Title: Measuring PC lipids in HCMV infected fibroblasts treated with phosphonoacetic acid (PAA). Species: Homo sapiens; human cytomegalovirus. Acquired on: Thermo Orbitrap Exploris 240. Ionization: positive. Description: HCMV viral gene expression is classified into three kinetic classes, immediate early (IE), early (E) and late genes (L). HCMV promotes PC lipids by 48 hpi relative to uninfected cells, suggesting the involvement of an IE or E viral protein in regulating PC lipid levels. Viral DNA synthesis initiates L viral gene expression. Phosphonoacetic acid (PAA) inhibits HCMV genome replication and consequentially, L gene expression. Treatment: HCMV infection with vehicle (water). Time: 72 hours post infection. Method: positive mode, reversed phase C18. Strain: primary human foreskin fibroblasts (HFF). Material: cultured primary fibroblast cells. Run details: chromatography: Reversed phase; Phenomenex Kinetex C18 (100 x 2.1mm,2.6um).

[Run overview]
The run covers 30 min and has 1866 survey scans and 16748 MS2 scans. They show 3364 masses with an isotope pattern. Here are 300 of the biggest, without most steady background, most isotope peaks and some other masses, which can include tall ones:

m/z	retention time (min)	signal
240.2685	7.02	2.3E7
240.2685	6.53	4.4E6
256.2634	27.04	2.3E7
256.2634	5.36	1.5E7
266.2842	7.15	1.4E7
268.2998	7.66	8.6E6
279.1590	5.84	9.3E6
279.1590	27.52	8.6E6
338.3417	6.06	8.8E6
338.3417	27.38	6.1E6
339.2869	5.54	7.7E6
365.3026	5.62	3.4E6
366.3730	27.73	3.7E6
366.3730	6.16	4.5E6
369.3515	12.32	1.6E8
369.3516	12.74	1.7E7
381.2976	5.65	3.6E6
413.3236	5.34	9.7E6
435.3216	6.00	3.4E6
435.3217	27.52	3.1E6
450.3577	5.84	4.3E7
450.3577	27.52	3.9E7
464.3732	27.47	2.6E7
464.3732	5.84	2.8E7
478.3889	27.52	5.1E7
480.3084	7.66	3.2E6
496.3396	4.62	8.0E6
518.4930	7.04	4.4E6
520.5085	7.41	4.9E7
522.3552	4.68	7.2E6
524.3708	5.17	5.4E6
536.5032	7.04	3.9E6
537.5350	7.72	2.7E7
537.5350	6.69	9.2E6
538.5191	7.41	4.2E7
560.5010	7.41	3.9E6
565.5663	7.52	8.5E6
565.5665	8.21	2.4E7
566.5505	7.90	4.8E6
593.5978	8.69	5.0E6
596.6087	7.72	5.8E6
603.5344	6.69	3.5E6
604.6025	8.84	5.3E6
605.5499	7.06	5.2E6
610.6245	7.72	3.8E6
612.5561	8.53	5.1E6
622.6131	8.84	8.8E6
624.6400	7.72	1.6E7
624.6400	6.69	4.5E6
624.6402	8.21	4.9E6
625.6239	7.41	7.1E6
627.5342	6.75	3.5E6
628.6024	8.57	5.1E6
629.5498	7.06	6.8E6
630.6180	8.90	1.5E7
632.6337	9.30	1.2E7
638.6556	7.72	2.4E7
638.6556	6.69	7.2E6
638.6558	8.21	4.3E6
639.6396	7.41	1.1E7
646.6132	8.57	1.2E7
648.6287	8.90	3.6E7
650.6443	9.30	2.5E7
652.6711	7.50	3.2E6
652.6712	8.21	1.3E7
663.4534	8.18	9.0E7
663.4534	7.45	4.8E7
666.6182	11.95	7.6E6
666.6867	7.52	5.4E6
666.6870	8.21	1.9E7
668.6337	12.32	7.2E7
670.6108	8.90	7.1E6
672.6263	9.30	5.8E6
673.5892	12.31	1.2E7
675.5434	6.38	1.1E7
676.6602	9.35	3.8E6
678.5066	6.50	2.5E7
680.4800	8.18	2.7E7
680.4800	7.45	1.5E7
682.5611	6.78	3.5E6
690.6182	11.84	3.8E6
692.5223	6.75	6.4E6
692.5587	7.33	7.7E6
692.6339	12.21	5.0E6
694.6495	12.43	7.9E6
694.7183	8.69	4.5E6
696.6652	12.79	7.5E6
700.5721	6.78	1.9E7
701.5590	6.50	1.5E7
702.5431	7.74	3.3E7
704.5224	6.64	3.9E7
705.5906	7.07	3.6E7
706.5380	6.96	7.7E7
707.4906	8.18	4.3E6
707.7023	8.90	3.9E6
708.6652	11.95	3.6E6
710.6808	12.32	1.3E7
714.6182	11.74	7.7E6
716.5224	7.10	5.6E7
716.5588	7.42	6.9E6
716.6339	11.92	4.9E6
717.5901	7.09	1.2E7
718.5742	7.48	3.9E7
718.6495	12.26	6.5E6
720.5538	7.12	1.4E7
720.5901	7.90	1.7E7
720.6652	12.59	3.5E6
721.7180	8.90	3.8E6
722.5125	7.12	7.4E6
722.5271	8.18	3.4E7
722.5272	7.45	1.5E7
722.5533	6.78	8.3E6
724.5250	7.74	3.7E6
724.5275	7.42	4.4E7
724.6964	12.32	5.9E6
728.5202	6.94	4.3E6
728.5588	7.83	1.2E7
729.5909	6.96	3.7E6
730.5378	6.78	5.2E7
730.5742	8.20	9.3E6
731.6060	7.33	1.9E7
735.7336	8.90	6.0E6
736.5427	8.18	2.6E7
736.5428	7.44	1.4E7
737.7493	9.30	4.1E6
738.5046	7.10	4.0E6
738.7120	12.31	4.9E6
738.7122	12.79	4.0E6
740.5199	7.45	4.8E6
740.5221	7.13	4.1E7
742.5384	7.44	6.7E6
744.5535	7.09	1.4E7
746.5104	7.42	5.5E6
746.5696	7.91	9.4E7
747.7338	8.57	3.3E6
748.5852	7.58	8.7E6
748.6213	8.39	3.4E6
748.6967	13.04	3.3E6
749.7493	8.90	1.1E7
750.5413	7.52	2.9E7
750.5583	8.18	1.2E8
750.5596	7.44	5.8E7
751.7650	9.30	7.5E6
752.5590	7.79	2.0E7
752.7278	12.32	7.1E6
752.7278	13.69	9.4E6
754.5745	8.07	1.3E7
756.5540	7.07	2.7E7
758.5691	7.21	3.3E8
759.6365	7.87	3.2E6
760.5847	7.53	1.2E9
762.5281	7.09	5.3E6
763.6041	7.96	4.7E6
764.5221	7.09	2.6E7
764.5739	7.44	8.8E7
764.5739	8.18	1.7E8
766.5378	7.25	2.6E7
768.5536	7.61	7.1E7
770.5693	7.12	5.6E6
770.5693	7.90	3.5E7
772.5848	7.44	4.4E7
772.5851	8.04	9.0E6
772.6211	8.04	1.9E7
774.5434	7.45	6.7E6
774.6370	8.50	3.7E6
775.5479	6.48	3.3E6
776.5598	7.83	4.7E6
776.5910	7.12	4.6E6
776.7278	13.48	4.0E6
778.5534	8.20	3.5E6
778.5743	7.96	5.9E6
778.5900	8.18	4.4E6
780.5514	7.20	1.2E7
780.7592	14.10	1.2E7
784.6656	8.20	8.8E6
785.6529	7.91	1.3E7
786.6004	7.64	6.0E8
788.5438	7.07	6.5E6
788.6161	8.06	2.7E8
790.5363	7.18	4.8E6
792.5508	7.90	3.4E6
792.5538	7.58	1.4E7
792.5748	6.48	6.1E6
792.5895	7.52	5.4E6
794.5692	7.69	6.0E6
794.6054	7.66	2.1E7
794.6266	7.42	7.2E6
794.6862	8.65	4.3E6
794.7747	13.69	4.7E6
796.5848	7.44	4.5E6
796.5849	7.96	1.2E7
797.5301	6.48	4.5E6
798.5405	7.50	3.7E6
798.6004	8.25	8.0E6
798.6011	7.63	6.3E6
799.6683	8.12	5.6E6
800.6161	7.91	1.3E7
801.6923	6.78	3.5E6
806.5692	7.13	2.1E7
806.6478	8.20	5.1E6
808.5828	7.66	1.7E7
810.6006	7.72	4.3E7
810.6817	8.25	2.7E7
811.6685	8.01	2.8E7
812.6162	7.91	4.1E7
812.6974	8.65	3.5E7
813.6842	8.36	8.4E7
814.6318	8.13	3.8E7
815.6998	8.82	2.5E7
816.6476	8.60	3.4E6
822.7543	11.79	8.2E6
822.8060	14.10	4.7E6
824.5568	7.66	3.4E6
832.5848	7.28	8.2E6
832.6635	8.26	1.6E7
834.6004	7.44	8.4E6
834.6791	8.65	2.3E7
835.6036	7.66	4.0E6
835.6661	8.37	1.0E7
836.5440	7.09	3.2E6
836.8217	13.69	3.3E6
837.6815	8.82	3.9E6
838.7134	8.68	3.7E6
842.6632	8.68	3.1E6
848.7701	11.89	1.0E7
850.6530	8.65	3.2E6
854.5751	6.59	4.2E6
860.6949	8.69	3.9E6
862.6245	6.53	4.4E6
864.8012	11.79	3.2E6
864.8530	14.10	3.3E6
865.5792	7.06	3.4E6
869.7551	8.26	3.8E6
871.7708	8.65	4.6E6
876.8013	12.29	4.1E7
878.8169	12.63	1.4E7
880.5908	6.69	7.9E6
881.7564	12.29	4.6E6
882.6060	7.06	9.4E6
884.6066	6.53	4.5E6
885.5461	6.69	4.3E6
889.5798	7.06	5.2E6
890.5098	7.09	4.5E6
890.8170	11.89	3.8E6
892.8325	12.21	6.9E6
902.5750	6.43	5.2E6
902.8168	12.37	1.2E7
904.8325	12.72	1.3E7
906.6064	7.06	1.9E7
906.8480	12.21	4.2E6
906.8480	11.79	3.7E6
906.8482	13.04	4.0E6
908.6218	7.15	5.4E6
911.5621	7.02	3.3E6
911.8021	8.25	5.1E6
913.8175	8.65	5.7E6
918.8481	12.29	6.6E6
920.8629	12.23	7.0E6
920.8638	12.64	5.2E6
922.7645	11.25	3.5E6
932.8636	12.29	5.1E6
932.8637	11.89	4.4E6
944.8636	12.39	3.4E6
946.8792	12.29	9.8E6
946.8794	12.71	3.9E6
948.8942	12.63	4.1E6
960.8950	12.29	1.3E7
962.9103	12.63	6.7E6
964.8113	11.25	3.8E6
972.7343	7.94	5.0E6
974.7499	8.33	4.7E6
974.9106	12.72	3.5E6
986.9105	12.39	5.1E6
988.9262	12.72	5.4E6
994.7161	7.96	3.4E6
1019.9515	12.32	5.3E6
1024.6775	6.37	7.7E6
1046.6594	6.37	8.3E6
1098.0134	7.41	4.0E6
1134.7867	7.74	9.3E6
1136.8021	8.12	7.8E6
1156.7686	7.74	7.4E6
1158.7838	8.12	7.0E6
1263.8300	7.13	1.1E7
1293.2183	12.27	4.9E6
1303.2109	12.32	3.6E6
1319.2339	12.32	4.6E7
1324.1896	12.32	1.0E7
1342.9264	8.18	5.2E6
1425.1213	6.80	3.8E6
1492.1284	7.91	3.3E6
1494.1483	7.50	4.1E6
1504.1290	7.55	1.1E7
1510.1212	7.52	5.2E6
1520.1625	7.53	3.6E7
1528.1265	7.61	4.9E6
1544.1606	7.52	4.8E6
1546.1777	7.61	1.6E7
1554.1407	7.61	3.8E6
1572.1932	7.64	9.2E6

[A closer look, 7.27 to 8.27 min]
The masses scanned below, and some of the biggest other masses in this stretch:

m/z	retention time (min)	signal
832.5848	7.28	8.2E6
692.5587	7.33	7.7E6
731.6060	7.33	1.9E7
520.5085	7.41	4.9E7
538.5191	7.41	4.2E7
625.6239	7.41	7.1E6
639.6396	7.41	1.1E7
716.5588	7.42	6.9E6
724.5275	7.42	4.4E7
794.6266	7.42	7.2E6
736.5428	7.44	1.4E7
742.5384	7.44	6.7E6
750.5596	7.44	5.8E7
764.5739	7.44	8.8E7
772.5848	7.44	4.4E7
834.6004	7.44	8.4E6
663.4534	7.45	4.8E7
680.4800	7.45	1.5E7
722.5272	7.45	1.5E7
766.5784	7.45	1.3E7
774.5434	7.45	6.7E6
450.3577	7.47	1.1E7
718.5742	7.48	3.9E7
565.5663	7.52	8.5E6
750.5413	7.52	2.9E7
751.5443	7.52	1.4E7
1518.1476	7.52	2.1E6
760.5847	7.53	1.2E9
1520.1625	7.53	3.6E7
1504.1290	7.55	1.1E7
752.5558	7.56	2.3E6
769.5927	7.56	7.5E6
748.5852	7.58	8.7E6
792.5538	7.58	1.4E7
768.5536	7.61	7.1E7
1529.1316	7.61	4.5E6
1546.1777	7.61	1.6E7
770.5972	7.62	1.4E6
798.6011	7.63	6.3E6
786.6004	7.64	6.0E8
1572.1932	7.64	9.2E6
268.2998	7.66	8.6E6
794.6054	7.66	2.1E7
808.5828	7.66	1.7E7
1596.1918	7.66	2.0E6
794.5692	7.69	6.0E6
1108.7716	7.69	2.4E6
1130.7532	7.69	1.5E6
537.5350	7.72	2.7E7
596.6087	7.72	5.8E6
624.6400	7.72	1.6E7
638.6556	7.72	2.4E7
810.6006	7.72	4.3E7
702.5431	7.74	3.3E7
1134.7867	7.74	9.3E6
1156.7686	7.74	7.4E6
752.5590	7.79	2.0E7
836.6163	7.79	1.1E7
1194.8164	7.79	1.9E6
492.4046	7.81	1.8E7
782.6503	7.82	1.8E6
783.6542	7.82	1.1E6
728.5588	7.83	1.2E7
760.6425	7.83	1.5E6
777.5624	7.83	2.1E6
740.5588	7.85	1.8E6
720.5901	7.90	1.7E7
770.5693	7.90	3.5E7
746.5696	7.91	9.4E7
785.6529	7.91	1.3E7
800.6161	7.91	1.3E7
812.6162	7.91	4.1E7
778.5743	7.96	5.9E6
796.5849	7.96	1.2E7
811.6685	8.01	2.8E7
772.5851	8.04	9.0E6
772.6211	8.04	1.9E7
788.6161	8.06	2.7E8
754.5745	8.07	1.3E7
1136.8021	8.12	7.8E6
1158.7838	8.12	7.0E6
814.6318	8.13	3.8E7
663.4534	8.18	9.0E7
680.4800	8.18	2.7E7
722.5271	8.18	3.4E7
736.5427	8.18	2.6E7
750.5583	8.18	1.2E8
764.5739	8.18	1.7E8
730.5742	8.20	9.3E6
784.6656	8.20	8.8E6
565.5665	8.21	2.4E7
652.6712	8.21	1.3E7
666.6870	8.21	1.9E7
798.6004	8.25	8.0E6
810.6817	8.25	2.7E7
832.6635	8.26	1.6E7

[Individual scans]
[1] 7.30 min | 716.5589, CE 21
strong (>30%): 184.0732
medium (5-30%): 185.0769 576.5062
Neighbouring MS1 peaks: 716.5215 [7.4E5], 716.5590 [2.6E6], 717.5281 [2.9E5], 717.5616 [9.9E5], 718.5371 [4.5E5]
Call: ether phosphatidylcholine; PC O-32:2; C40H78NO7P; [M+H]+.
Fragment ions: m/z 184.0732 C5H15NO4P+

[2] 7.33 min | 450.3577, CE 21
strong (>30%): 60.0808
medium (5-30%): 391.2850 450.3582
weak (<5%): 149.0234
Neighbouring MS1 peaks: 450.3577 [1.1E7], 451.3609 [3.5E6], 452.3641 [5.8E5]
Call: Composition C27H48NO4+; not identified further.
Fragment ions: m/z 60.0808 C3H10N+; m/z 149.0234 C8H5O3+; m/z 391.2850 C24H39O4+ (C3H9N lost); m/z 450.3582 C27H48NO4+ (precursor)

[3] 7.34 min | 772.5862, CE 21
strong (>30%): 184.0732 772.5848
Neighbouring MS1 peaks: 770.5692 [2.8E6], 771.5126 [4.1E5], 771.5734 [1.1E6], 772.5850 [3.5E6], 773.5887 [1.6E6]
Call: Ion C43H83NO8P+, likely [M+H]+ of C43H82NO8P; structure open. Class: Glycerophospholipids.
Fragment ions: m/z 184.0732 C5H15NO4P+; m/z 772.5848 C43H83NO8P+ (precursor)

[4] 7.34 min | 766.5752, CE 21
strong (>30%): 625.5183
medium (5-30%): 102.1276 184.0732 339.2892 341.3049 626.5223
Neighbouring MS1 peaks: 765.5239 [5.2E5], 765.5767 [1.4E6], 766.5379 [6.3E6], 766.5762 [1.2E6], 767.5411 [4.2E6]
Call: Composition C44H81NO7P+; not identified further. Class: Glycerophospholipids.
Fragment ions: m/z 102.1276 C6H16N+; m/z 184.0732 C5H15NO4P+; m/z 339.2892 C21H39O3+; m/z 341.3049 C21H41O3+

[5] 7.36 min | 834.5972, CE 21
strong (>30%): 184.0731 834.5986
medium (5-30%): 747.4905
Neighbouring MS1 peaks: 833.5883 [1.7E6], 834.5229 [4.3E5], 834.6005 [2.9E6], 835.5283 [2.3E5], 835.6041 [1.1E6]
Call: Lipid PC 40:6 (C48H84NO8P, [M+H]+); chains and positions are not fixed.
Fragment ions: m/z 184.0731 C5H15NO4P+; m/z 834.5986 C48H85NO8P+ (precursor)

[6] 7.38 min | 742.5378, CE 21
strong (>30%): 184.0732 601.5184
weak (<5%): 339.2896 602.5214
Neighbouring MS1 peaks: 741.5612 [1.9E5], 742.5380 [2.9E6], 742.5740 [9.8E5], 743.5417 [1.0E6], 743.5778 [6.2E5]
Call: Composition C39H78NNaO8P+; not identified further. Class: Glycerophospholipids. This ion alone may not settle the call.
Fragment ions: m/z 339.2896 C21H39O3+

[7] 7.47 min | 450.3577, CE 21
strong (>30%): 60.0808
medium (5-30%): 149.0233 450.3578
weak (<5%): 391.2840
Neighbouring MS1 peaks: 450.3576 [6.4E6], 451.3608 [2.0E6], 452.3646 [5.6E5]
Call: Composition C27H48NO4+; not identified further.
Fragment ions: m/z 60.0808 C3H10N+; m/z 149.0233 C8H5O3+; m/z 391.2840 C24H39O4+ (C3H9N lost); m/z 450.3578 C27H48NO4+ (precursor)

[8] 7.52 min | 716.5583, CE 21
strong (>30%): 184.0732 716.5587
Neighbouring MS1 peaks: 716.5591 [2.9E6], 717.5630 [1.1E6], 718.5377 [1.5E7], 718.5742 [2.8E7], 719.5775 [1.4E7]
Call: Ion C40H79NO7P+, likely [M+H]+ of C40H78NO7P; structure open. Class: Glycerophospholipids.
Fragment ions: m/z 184.0732 C5H15NO4P+; m/z 716.5587 C40H79NO7P+ (precursor)

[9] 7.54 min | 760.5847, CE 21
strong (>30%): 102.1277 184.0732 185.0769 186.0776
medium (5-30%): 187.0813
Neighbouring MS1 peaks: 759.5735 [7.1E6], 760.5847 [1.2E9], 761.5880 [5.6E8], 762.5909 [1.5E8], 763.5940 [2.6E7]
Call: [M+H]+ of PC 34:1, C42H82NO8P (rule-based lipid annotation). Sum composition; the individual chains are not resolved.
Fragment ions: m/z 102.1277 C6H16N+; m/z 184.0732 C5H15NO4P+

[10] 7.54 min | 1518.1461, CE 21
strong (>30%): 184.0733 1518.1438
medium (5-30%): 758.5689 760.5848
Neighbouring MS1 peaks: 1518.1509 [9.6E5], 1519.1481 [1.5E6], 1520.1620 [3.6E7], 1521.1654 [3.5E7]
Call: Tentatively the lipid PC 33:0 (C41H82NO8P, [2M+Na]+). This ion alone may not settle the call.

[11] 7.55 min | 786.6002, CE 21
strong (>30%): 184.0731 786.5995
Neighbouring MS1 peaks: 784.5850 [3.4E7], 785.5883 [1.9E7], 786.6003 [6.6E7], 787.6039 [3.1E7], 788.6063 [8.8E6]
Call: Composition C44H85NO8P+; not identified further. Class: Glycerophospholipids.
Fragment ions: m/z 184.0731 C5H15NO4P+; m/z 786.5995 C44H85NO8P+ (precursor)

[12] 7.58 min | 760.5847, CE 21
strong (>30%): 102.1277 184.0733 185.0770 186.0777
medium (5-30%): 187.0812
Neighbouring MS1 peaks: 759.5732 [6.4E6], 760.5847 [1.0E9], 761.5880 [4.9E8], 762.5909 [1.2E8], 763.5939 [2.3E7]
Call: Lipid: PC 34:1 (C42H82NO8P, [M+H]+). Sum composition; the individual chains are not resolved.
Fragment ions: m/z 102.1277 C6H16N+; m/z 184.0733 C5H15NO4P+

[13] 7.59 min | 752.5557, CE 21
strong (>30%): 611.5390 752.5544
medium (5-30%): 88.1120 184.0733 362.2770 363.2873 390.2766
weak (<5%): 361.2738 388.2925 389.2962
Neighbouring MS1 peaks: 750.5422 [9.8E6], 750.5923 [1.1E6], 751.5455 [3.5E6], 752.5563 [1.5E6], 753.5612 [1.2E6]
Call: Best ion formula, uncertain: C41H80NNaO7P+. The call may need more than this one scan.
Fragment ions: m/z 88.1120 C5H14N+; m/z 361.2738 C23H37O3+; m/z 363.2873 C21H40NaO3+; m/z 611.5390 C39H72NaO3+; m/z 752.5544 C41H80NNaO7P+ (precursor)

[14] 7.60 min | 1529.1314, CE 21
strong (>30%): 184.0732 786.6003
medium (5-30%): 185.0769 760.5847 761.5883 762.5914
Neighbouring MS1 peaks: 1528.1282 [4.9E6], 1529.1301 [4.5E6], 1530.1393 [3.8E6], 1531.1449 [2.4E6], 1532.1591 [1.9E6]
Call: Best ion formula, uncertain: C84H160N3O16P2+.
Fragment ions: m/z 184.0732 C5H15NO4P+

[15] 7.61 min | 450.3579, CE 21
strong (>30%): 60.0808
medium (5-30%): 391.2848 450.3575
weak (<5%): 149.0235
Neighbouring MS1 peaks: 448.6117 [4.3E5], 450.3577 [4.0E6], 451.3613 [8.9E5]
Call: Composition C27H48NO4+; not identified further.
Fragment ions: m/z 60.0808 C3H10N+; m/z 149.0235 C8H5O3+; m/z 391.2848 C24H39O4+ (C3H9N lost); m/z 450.3575 C27H48NO4+ (precursor)

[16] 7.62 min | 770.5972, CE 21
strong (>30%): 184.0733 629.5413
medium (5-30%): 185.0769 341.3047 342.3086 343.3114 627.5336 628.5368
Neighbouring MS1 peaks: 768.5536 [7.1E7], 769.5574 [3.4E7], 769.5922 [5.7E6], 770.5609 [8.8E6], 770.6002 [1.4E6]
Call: Tentatively the lipid PC O-36:4 (C44H82NO7P, [M+H]+). The selected precursor is its M+2 isotope peak. The spectrum may be mixed.

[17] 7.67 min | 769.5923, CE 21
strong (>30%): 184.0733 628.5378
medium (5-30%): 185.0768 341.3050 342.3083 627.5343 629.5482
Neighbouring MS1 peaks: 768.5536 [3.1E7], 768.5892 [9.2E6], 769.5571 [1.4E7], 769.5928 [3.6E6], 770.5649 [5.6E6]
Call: Best ion formula, uncertain: C44H83NO7P+. The selected precursor is its M+1 isotope peak. The spectrum may be mixed.

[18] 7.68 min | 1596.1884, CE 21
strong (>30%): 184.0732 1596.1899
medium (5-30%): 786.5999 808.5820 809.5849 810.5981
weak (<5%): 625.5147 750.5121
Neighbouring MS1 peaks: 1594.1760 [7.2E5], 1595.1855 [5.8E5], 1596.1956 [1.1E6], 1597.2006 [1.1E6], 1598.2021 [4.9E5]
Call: Best ion formula, uncertain: C90H169N2O16P2+.
Fragment ions: m/z 184.0732 C5H15NO4P+; m/z 1596.1899 C90H169N2O16P2+ (precursor)

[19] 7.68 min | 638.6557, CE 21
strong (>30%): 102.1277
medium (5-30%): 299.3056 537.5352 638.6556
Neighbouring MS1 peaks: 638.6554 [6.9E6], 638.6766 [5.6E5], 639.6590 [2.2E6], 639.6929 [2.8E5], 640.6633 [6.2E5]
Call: Tentative formulas, best first: C40H84N3O2+, score 0.66. Assuming C40H84N3O2+: fragments: 537.5352 C34H69N2O2+, 299.3056 C18H39N2O+, 102.1277 C6H16N+. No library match.

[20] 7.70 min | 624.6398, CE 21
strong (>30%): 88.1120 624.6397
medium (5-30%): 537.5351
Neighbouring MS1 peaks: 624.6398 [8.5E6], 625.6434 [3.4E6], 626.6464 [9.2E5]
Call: Tentative formulas, best first: C39H82N3O2+, score 0.61. Assuming C39H82N3O2+: assigned product ions: 537.5351 C34H69N2O2+, 88.1120 C5H14N+. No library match.

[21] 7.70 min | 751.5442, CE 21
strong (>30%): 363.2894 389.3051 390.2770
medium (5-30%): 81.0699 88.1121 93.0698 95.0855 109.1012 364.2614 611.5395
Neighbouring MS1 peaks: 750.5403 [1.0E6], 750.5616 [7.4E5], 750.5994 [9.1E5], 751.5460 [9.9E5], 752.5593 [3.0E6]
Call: Best ion formula, uncertain: C43H77NO7P+. The selected precursor is its M+1 isotope peak.

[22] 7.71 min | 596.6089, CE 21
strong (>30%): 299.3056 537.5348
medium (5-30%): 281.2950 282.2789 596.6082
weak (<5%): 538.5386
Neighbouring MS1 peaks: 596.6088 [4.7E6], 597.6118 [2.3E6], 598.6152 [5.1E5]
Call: Precursor loses C3H9N to 537.5348. Tentative formulas, best first: C37H78N3O2+, score 0.55. Assuming C37H78N3O2+: assigned product ions: 537.5348 C34H69N2O2+, 299.3056 C18H39N2O+, 282.2789 C18H36NO+, 281.2950 C18H37N2+. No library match.

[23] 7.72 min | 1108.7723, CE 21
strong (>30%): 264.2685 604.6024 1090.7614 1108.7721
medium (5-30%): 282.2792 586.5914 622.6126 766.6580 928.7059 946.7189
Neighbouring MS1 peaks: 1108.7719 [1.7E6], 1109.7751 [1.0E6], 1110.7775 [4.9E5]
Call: Composition C58H110NO18+; not identified further. Class: Sphingolipids.
Fragment ions: m/z 264.2685 C18H34N+; m/z 282.2792 C18H36NO+; m/z 622.6126 C40H80NO3+; m/z 946.7189 C52H100NO13+; m/z 1090.7614 C58H108NO17+ (H2O lost); m/z 1108.7721 C58H110NO18+ (precursor)

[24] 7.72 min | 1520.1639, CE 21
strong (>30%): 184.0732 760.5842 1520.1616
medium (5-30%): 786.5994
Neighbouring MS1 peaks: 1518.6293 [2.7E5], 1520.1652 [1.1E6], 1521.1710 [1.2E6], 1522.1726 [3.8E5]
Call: Elutes with scan 9, and together they fit one molecule, C42H82NO8P, as [M+H]+ there and [2M+H]+ here. Probably PC 34:1, C42H82NO8P, as [2M+H]+. This ion alone may not settle the call.
Fragment ions: m/z 184.0732 C5H15NO4P+; m/z 1520.1616 C84H165N2O16P2+ (precursor)

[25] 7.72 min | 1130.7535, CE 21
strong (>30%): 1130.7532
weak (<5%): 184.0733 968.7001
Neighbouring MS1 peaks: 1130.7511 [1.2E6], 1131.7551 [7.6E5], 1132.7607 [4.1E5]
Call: Best ion formula, uncertain: C58H109NNaO18+. Class: Sphingolipids.
Candidates for C58H109NO18 [M+Na]+, with the chance of each: iGb3Cer d18:1/22:0, CCCCCCCCCCCCCC=CC(O)C(COC1OC(CO)C(OC2OC(CO)C(O)C(OC3OC(CO)C(O)C(O)C3O)C2O)C(O)C1O)NC(=O)CCCCCCCCCCCCCCCCCCCCC, p=10%; CCCCCCCCCCCCCC=CC(O)C(COC1OC(COC2OC(CO)C(OC3OC(CO)C(O)C(O)C3O)C(O)C2O)C(O)C(O)C1O)NC(=O)CCCCCCCCCCCCCCCCCCCCC, p=6%; CCCCCCCCCCCCCC=CC(O)C(COC1OC(CO)C(OC2OC(CO)C(OC3OC(CO)C(O)C(O)C3O)C(O)C2O)C(O)C1O)NC(=O)CCCCCCCCCCCCCCCCCCCCC, p=6%; other, p=78%
Fragment ions: m/z 968.7001 C52H99NNaO13+; m/z 1130.7532 C58H109NNaO18+ (precursor)

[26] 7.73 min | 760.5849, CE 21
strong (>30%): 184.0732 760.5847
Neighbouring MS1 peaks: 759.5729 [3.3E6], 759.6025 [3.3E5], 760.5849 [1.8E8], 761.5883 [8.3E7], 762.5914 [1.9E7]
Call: Ion C42H83NO8P+, likely [M+H]+ of C42H82NO8P; structure open. Class: Glycerophospholipids. A better scan would help confirm this.
Fragment ions: m/z 184.0732 C5H15NO4P+; m/z 760.5847 C42H83NO8P+ (precursor)

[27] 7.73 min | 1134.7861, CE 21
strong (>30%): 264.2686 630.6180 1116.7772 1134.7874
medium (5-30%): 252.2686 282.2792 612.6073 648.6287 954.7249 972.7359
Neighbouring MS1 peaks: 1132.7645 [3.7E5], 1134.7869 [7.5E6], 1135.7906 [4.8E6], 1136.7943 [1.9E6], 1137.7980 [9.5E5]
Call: Ion C60H112NO18+, likely [M+H]+ of C60H111NO18; structure open. Class: Sphingolipids.
Fragment ions: m/z 252.2686 C17H34N+; m/z 264.2686 C18H34N+; m/z 282.2792 C18H36NO+; m/z 630.6180 C42H80NO2+; m/z 648.6287 C42H82NO3+; m/z 954.7249 C54H100NO12+; m/z 972.7359 C54H102NO13+; m/z 1116.7772 C60H110NO17+ (H2O lost); m/z 1134.7874 C60H112NO18+ (precursor)

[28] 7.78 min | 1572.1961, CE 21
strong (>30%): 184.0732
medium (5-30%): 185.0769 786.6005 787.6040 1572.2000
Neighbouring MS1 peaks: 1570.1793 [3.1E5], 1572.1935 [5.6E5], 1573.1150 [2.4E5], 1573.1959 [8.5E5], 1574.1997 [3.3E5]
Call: This mass peaks at the same time as that of scan 11, and the two masses fit one molecule, C44H84NO8P, as [M+H]+ there and [2M+H]+ here. Probably PC 36:2, C44H84NO8P, as [2M+H]+. This ion alone may not settle the call.
Fragment ions: m/z 184.0732 C5H15NO4P+; m/z 1572.2000 C88H169N2O16P2+ (precursor)

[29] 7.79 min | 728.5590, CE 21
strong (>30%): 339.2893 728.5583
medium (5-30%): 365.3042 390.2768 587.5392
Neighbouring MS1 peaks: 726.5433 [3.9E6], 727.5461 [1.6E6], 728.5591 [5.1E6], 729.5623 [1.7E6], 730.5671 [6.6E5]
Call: Tentatively the lipid PE O-36:3 (C41H78NO7P, [M+H]+).
Fragment ions: m/z 339.2893 C21H39O3+; m/z 365.3042 C23H41O3+; m/z 390.2768 C20H41NO4P+; m/z 587.5392 C39H71O3+; m/z 728.5583 C41H79NO7P+ (precursor)

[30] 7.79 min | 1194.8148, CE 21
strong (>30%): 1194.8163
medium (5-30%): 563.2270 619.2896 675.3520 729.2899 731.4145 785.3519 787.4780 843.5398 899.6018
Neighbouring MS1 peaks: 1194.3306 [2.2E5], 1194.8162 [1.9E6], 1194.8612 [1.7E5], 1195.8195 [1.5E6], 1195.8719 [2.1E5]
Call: Best ion formula, uncertain: C73H112NO12+.
Fragment ions: m/z 675.3520 C40H51O9+; m/z 729.2899 C41H45O12+; m/z 731.4145 C44H59O9+; m/z 785.3519 C45H53O12+; m/z 787.4780 C48H67O9+; m/z 843.5398 C52H75O9+; m/z 899.6018 C56H83O9+; m/z 1194.8163 C73H112NO12+ (precursor)

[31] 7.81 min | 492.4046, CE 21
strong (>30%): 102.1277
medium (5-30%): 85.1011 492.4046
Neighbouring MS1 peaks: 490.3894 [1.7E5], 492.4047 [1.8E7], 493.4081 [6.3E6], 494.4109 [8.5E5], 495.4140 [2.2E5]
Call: Best ion formula, uncertain: C30H54NO4+.
Fragment ions: m/z 85.1011 C6H13+; m/z 492.4046 C30H54NO4+ (precursor)

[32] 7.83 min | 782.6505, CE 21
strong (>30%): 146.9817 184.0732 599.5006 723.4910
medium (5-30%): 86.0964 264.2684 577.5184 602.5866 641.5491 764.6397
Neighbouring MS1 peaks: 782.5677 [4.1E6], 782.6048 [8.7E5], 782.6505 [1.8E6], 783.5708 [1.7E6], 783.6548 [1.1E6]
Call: No confident formula. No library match. The spectrum may be mixed.

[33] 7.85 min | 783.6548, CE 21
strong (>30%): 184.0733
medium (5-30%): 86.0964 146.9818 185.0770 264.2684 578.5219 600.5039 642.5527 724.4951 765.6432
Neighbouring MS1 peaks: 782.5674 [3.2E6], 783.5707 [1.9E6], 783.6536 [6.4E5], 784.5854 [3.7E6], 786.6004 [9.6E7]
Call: No confident formula. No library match. The spectrum may be mixed.

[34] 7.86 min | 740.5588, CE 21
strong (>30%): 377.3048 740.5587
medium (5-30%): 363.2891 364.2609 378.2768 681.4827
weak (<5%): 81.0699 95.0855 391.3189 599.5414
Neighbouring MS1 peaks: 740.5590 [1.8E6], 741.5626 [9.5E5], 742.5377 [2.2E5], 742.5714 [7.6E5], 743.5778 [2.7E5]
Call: Ion C42H79NO7P+, likely [M+H]+ of C42H78NO7P; structure open. Class: Glycerophospholipids.
Fragment ions: m/z 81.0699 C6H9+; m/z 95.0855 C7H11+; m/z 363.2891 C23H39O3+; m/z 364.2609 C18H39NO4P+; m/z 377.3048 C24H41O3+; m/z 378.2768 C19H41NO4P+; m/z 599.5414 C40H71O3+; m/z 740.5587 C42H79NO7P+ (precursor)

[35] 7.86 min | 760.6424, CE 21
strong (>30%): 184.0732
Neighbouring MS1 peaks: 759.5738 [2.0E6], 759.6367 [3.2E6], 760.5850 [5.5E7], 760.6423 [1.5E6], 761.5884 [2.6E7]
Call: Probably SM 38:1;O2, C43H87N2O6P, as [M+H]+. The selected precursor is its M+1 isotope peak. The spectrum may be mixed.

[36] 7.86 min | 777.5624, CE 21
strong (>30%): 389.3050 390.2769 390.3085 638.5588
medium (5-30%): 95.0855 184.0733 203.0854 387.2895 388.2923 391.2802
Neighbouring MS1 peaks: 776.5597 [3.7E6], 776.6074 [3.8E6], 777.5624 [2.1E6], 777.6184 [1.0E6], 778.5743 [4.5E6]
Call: Composition C45H79NO7P+; not identified further. The selected precursor is its M+1 isotope peak.

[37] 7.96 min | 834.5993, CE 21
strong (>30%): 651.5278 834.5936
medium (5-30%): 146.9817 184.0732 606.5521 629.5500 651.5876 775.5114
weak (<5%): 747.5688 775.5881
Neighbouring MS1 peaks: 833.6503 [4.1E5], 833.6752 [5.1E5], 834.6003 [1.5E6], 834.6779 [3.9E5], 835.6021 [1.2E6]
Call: Probably PC 38:3, C46H86NO8P, as [M+Na]+. This ion alone may not settle the call.
Fragment ions: m/z 146.9817 C2H5NaO4P+; m/z 629.5500 C41H73O4+; m/z 747.5688 C45H80O6P+; m/z 775.5881 C46H82NO6P+•; m/z 834.5936 C46H86NNaO8P+ (precursor)

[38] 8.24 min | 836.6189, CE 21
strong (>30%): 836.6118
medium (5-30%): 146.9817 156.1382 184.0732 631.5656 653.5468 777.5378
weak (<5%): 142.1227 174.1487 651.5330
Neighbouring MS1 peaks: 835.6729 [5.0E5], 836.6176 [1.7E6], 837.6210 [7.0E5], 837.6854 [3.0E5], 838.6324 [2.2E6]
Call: Probably PC 40:5, C48H86NO8P, as [M+H]+.
Fragment ions: m/z 142.1227 C8H16NO+; m/z 156.1382 C9H18NO+; m/z 174.1487 C9H20NO2+; m/z 184.0732 C5H15NO4P+; m/z 631.5656 C41H75O4+; m/z 653.5468 C36H78O7P+; m/z 836.6118 C48H87NO8P+ (precursor)

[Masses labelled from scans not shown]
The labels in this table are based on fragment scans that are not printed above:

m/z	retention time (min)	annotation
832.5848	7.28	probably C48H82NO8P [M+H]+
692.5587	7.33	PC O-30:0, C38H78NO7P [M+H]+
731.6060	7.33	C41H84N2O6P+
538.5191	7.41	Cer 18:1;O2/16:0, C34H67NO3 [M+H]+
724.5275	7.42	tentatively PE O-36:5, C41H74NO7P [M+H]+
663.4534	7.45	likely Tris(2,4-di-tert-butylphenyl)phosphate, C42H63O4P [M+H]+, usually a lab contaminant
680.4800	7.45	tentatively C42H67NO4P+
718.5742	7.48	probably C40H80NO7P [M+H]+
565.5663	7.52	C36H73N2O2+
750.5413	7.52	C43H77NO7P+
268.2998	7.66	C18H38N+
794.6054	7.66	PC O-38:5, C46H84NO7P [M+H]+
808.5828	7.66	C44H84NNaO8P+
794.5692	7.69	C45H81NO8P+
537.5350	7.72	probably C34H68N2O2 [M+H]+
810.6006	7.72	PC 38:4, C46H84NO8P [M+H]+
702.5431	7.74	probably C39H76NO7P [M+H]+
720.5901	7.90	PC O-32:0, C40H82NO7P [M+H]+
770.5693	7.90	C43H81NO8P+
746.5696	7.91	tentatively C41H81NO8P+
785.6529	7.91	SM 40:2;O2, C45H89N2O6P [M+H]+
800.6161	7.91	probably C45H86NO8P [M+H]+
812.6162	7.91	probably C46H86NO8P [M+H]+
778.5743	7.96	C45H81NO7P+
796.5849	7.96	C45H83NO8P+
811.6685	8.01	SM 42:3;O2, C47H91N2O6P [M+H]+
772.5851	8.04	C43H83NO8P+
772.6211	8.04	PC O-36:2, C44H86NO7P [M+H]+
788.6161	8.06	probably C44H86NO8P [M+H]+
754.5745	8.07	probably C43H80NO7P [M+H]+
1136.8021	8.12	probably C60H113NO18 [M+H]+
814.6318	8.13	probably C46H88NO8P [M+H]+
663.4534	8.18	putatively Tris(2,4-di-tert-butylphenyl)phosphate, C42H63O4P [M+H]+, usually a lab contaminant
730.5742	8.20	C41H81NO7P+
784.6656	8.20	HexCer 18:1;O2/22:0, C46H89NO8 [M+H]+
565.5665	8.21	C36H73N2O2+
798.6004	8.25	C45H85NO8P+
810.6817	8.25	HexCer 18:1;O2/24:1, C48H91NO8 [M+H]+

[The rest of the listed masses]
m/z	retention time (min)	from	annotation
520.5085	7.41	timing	probably [M+H-H2O]+ of the molecule that gives 538.5191 (Cer 18:1;O2/16:0)
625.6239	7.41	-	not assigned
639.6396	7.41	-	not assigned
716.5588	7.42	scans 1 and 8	PC O-32:2, C40H78NO7P [M+H]+
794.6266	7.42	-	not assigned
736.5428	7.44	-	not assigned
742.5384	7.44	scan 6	probably C39H78NNaO8P+
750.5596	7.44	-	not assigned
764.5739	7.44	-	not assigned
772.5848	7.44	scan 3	probably C43H82NO8P [M+H]+
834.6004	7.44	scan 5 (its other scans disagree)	PC 40:6, C48H84NO8P [M+H]+
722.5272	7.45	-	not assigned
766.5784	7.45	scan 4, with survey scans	probably an isotope peak of 764.5739, and not the ion that its scan alone suggests
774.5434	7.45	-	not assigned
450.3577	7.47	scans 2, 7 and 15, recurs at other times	C27H48NO4+ (perhaps background, or a peak's tail)
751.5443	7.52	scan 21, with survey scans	probably an isotope peak of 750.5413
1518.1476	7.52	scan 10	tentatively PC 33:0, C41H82NO8P [2M+Na]+
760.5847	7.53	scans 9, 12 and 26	PC 34:1, C42H82NO8P [M+H]+
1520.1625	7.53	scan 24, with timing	probably [2M+H]+ of the molecule that gives 760.5847 (PC 34:1)
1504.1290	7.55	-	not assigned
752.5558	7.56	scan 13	tentatively C41H80NNaO7P+
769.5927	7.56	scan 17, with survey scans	probably an isotope peak of 768.5892
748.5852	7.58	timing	probably [M+H]+ of the molecule that gives 1518.1476 (tentatively PC 33:0)
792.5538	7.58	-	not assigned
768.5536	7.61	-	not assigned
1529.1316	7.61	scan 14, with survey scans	probably an isotope peak of 1528.1265, and not the ion that its scan alone suggests
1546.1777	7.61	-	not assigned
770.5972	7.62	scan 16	perhaps an isotope peak of C44H83NO7P+
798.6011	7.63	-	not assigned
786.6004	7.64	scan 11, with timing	probably [M+H]+ of the molecule that gives 1572.1932 (likely PC 36:2)
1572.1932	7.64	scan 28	likely PC 36:2, C44H84NO8P [2M+H]+
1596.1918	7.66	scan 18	tentatively C90H169N2O16P2+
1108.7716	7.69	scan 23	C58H110NO18+
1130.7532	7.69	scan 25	tentatively C58H109NNaO18+
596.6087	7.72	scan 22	not assigned
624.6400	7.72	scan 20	not assigned
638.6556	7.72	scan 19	not assigned
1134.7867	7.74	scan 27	probably C60H111NO18 [M+H]+
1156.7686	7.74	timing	probably [M+Na]+ of the molecule that gives 1134.7867 (C60H111NO18)
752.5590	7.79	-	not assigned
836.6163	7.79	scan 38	likely PC 40:5, C48H86NO8P [M+H]+
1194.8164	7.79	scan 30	tentatively C73H112NO12+
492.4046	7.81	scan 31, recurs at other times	tentatively C30H54NO4+ (perhaps background, or a peak's tail)
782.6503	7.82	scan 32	not assigned
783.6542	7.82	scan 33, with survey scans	probably an isotope peak of 782.6503
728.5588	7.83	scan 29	tentatively PE O-36:3, C41H78NO7P [M+H]+
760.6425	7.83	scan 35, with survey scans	probably an isotope peak of 759.6365
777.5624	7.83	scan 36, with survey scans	probably an isotope peak of 776.5598
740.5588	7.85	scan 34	probably C42H78NO7P [M+H]+
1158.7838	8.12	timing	probably [M+Na]+ of the molecule that gives 1136.8021 (C60H113NO18)
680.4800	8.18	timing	probably [M+NH4]+ of the molecule that gives 663.4534 (putatively Tris(2,4-di-tert-butylphenyl)phosphate), usually a lab contaminant
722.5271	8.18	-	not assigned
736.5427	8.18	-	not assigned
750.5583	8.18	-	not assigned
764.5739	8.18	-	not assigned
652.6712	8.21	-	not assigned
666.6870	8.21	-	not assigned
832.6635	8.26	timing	probably [M+Na]+ of the molecule that gives 810.6817 (HexCer 18:1;O2/24:1)

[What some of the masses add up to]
- At 7.41 min, 2 masses probably come from one molecule, Cer 18:1;O2/16:0 (C34H67NO3): 538.5191 [M+H]+ and 520.5085 [M+H-H2O]+.
- At 7.52 min, 2 masses probably come from one molecule, tentatively PC 33:0 (C41H82NO8P): 1518.1476 [2M+Na]+ and 748.5852 [M+H]+.
- At 7.53 min, 2 masses probably come from one molecule, PC 34:1 (C42H82NO8P): 760.5847 [M+H]+ and 1520.1625 [2M+H]+.
- At 7.64 min, 2 masses probably come from one molecule, likely PC 36:2 (C44H84NO8P): 1572.1932 [2M+H]+ and 786.6004 [M+H]+.
- At 7.74 min, 2 masses probably come from one molecule, C60H111NO18: 1134.7867 [M+H]+ and 1156.7686 [M+Na]+.
- At 8.12 min, 2 masses probably come from one molecule, C60H113NO18: 1136.8021 [M+H]+ and 1158.7838 [M+Na]+.
- At 8.18 min, 2 masses probably come from one molecule, putatively Tris(2,4-di-tert-butylphenyl)phosphate (C42H63O4P), usually a lab contaminant: 663.4534 [M+H]+ and 680.4800 [M+NH4]+.
- At 8.25 min, 2 masses probably come from one molecule, HexCer 18:1;O2/24:1 (C48H91NO8): 810.6817 [M+H]+ and 832.6635 [M+Na]+.